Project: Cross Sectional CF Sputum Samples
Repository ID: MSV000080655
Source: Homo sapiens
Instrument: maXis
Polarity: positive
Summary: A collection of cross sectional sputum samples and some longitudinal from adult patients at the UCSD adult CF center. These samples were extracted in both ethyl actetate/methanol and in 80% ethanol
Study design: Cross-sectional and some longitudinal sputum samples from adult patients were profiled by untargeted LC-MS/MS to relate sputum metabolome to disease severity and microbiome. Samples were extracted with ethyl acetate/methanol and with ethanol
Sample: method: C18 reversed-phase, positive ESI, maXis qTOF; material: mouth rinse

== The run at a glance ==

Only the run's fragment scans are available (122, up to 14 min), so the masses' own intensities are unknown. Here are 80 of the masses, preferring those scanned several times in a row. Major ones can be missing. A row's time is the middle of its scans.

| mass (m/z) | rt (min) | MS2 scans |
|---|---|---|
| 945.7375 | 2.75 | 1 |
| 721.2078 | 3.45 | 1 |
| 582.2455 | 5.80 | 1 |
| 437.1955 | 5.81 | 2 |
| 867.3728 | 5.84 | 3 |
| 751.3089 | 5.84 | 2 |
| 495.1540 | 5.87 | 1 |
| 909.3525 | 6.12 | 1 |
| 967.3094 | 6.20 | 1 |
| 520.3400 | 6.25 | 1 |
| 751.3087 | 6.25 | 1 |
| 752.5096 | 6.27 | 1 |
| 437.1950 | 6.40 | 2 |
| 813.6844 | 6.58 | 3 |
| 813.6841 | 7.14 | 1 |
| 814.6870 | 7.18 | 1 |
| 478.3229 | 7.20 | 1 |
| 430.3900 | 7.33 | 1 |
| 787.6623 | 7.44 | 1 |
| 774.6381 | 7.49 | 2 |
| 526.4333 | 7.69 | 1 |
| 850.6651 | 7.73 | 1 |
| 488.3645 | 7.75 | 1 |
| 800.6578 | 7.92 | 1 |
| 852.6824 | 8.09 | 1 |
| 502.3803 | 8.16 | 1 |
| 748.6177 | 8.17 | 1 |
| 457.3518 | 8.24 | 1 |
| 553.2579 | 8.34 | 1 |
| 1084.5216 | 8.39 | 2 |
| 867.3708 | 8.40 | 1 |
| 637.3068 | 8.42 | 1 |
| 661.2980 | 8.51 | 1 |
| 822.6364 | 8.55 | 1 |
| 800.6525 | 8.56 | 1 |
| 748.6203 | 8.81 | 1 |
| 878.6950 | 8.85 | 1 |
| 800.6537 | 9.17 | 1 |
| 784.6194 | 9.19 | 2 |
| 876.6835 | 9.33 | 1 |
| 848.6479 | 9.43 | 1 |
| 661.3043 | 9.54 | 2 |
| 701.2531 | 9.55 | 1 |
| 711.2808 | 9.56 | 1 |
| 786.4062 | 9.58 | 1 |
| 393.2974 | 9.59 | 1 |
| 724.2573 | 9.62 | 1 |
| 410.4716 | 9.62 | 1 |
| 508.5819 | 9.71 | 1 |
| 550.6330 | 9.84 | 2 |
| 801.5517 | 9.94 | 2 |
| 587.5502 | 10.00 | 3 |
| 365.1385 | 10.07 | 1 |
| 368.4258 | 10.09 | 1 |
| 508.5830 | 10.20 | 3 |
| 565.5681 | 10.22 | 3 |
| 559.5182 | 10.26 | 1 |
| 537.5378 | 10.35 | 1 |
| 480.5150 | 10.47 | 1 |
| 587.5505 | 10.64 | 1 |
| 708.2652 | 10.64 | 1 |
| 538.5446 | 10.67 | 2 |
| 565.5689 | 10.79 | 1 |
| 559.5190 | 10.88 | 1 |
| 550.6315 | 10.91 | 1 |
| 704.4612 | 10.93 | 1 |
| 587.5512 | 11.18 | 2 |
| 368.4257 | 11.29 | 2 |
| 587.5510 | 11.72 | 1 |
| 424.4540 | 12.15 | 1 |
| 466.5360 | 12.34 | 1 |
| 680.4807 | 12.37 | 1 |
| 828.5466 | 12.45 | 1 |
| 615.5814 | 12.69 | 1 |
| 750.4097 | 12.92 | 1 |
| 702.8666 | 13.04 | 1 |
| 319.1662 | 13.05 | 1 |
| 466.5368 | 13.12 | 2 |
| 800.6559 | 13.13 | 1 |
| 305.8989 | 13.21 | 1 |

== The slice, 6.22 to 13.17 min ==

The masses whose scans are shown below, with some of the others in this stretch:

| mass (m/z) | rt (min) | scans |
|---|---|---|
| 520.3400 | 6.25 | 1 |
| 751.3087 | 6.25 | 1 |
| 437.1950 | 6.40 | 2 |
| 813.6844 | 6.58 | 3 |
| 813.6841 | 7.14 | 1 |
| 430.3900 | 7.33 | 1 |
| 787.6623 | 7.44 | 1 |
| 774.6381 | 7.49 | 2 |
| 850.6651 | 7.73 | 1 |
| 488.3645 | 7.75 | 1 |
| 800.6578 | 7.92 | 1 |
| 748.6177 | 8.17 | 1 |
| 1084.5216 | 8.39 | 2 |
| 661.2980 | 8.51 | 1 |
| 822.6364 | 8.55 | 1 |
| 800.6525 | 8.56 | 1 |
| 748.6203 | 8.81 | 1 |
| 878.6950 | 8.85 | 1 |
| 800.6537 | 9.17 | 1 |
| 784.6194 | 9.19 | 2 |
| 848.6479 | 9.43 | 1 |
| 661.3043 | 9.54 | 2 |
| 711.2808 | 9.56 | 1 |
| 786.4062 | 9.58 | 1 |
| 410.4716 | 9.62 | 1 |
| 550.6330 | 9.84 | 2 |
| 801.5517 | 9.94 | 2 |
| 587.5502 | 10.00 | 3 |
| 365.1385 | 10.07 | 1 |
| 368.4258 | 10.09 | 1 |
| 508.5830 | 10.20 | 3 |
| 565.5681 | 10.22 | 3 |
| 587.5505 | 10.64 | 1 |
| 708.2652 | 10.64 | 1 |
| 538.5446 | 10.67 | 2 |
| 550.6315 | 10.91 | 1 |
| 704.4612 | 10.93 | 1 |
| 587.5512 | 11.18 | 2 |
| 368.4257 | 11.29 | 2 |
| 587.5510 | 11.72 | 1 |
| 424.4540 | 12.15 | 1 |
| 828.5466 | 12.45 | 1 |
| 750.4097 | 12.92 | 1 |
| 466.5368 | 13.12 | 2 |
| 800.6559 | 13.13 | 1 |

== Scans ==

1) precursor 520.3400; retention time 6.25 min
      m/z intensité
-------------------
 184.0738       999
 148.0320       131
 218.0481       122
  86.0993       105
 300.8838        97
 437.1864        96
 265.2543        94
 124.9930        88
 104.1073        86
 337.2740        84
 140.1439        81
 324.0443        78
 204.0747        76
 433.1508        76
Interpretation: [M+H]+ of LPC 18:2, C26H50NO7P (rule-based lipid annotation). Double-bond position and branching are not determined.
Annotated peaks: 104.1073 = C5H14NO+ | 140.1439 = C9H18N+ | 184.0738 = C5H15NO4P+ | 265.2543 = C18H33O+ | 337.2740 = C21H37O3+

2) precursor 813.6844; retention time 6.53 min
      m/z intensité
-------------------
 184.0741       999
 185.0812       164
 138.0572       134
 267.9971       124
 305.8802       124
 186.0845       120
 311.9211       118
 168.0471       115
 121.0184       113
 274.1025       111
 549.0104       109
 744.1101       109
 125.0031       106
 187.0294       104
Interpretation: [M+H]+ of SM 42:2;O2, C47H93N2O6P (rule-based lipid annotation). Sum composition; the individual chains are not resolved.
Annotated peaks: 184.0741 = C5H15NO4P+

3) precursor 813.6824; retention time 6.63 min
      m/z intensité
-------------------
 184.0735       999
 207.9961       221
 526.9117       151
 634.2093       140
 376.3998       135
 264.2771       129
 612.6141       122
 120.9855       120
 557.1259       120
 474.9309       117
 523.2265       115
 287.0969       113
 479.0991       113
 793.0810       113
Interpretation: Level 3: SM 42:2;O2 | C47H93N2O6P | [M+H]+.
Annotated peaks: 184.0735 = C5H15NO4P+

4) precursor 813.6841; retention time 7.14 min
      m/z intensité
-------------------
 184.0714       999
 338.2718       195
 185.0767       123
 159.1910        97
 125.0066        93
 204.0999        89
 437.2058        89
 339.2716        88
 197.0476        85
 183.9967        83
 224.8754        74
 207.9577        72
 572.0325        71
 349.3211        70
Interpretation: Fragments are those of a sphingomyelin. Mass fits SM 42:2;O2, C47H93N2O6P, as [M+H]+.

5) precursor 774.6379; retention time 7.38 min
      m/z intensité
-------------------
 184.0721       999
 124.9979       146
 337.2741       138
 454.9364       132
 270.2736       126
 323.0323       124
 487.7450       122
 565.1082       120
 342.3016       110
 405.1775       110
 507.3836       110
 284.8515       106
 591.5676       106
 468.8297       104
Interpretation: [M+H]+ of PC O-36:1, C44H88NO7P (rule-based lipid annotation).
Annotated peaks: 184.0721 = C5H15NO4P+ | 337.2741 = C21H37O3+ | 342.3016 = C20H40NO3+ | 507.3836 = C27H56O6P+ | 591.5676 = C39H75O3+

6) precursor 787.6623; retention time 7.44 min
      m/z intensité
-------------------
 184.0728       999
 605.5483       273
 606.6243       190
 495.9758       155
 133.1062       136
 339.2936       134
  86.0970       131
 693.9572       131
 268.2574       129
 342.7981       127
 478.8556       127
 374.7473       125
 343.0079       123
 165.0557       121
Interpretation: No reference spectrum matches. No confident formula. By mass alone: 86.0970 C5H12N+.

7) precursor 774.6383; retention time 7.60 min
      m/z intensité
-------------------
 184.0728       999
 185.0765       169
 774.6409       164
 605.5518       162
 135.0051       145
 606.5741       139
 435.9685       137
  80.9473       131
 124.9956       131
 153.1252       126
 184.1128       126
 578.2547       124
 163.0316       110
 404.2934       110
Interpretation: [M+H]+ of PC O-36:1, C44H88NO7P (rule-based lipid annotation).
Annotated peaks: 184.0728 = C5H15NO4P+ | 184.1128 = C13H14N+ | 605.5518 = C39H73O4+ | 774.6409 = C44H89NO7P+ (precursor)

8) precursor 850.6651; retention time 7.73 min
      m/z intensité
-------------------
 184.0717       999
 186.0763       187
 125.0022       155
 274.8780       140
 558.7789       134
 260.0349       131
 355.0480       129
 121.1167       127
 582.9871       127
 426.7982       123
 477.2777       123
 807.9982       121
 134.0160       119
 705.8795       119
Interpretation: Level 3: PC O-42:5 | C50H92NO7P | [M+H]+.

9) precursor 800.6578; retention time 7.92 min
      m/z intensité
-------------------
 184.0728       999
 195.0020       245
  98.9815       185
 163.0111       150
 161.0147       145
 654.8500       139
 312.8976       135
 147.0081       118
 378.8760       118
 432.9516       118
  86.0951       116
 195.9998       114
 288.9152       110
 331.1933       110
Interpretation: Tentative composition C46H91NO7P+. This scan alone may not settle the call.

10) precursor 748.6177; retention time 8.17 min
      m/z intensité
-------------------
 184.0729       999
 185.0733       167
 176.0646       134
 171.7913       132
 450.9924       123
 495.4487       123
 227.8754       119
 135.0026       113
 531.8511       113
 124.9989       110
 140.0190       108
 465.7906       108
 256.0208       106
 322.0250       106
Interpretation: [M+H]+ of PC O-34:0, C42H86NO7P (rule-based lipid annotation).
Annotated peaks: 124.9989 = C2H6O4P+ | 184.0729 = C5H15NO4P+

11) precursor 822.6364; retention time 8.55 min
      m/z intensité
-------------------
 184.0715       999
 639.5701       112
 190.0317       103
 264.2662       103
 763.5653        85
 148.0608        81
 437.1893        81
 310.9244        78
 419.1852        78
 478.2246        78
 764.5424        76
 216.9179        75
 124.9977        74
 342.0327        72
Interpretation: Tentative composition C48H89NO7P+.

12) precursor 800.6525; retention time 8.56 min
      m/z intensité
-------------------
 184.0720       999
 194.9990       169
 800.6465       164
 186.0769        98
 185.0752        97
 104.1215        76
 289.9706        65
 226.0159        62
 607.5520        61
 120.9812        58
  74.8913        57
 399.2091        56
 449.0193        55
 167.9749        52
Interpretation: ether phosphatidylcholine; PC O-38:2; C46H90NO7P; [M+H]+.
Annotated peaks: 184.0720 = C5H15NO4P+ | 800.6465 = C46H91NO7P+ (precursor)

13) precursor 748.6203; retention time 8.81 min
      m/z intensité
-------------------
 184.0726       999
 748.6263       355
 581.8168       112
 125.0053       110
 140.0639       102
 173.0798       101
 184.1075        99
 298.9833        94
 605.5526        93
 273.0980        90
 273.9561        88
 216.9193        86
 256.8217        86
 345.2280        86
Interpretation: Lipid: PC O-34:0 (C42H86NO7P, [M+H]+).
Annotated peaks: 173.0798 = C8H13O4+ | 184.0726 = C5H15NO4P+ | 605.5526 = C39H73O4+ | 748.6263 = C42H87NO7P+ (precursor)

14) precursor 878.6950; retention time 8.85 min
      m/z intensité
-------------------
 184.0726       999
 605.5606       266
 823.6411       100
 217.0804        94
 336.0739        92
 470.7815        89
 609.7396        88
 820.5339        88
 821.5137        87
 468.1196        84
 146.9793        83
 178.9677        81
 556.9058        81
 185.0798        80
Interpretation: Tentative composition C52H97NO7P+.
Annotated peaks: 184.0726 = C5H15NO4P+ | 185.0798 = C9H13O4+ | 605.5606 = C36H78O4P+ | 823.6411 = C48H90NO7P+•

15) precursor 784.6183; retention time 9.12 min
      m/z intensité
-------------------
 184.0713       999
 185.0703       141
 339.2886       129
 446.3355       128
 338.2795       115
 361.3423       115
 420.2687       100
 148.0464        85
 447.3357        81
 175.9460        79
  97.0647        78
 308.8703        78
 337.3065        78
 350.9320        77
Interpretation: Tentative composition C45H87NO7P+.

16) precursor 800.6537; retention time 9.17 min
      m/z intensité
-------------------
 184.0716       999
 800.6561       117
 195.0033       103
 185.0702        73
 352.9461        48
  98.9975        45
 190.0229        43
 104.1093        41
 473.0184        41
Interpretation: ether phosphatidylcholine; PC O-38:2; C46H90NO7P; [M+H]+. Only the total of carbons and double bonds is known.

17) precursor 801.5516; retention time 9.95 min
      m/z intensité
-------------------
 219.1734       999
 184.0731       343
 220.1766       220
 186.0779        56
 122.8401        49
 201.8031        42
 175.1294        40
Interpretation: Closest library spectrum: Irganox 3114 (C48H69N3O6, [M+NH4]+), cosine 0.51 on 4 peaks; too weak to name it. No confident formula.

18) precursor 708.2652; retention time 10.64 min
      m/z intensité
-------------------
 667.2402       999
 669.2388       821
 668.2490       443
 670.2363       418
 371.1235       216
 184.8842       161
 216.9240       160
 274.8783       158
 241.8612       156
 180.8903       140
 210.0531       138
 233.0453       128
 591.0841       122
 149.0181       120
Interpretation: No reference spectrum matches. No confident formula.

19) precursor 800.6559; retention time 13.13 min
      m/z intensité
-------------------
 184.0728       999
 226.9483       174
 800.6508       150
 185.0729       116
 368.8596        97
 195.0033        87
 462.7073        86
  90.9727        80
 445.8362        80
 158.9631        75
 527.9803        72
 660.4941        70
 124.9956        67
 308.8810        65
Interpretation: ether phosphatidylcholine; PC O-38:2; C46H90NO7P; [M+H]+.
Annotated peaks: 184.0728 = C5H15NO4P+ | 660.4941 = C36H71NO7P+ | 800.6508 = C46H91NO7P+ (precursor)

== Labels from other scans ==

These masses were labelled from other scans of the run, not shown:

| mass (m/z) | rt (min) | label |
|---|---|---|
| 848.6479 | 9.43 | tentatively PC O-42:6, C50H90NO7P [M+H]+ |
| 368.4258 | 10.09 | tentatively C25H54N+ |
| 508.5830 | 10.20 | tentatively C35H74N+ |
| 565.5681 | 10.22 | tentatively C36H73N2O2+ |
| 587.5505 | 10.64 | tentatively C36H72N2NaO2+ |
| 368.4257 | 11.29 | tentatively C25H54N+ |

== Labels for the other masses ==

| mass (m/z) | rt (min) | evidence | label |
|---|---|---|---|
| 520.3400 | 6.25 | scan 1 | LPC 18:2, C26H50NO7P [M+H]+ |
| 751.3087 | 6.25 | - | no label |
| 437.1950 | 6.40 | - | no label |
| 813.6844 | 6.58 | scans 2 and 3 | SM 42:2;O2, C47H93N2O6P [M+H]+ |
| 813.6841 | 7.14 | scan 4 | SM 42:2;O2, C47H93N2O6P [M+H]+ |
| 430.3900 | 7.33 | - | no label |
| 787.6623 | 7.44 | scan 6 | no label |
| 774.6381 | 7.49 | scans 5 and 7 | PC O-36:1, C44H88NO7P [M+H]+ |
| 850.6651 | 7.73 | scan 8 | PC O-42:5, C50H92NO7P [M+H]+ |
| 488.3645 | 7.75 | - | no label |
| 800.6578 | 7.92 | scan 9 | tentatively C46H91NO7P+ |
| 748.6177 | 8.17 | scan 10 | PC O-34:0, C42H86NO7P [M+H]+ |
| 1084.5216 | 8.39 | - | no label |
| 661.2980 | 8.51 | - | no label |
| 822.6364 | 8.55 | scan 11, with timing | tentatively C48H89NO7P+, though it may just be [M+Na]+ of the molecule that gives 800.6525 (PC O-38:2) |
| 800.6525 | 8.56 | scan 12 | PC O-38:2, C46H90NO7P [M+H]+ |
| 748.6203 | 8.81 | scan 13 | PC O-34:0, C42H86NO7P [M+H]+ |
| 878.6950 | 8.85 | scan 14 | tentatively C52H97NO7P+ |
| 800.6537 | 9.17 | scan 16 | PC O-38:2, C46H90NO7P [M+H]+ |
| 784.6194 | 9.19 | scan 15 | tentatively C45H87NO7P+ |
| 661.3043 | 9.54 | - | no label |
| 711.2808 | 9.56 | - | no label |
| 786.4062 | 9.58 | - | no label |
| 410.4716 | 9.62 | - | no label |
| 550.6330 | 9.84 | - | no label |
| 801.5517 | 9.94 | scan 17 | no label |
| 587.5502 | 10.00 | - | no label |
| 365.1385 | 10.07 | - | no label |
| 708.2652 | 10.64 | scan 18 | no label |
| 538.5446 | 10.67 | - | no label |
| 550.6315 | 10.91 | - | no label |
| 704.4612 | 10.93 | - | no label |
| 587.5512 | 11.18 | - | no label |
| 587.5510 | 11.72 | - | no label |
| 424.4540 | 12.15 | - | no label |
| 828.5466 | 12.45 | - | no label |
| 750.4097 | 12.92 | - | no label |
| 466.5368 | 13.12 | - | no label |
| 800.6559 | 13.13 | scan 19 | PC O-38:2, C46H90NO7P [M+H]+ |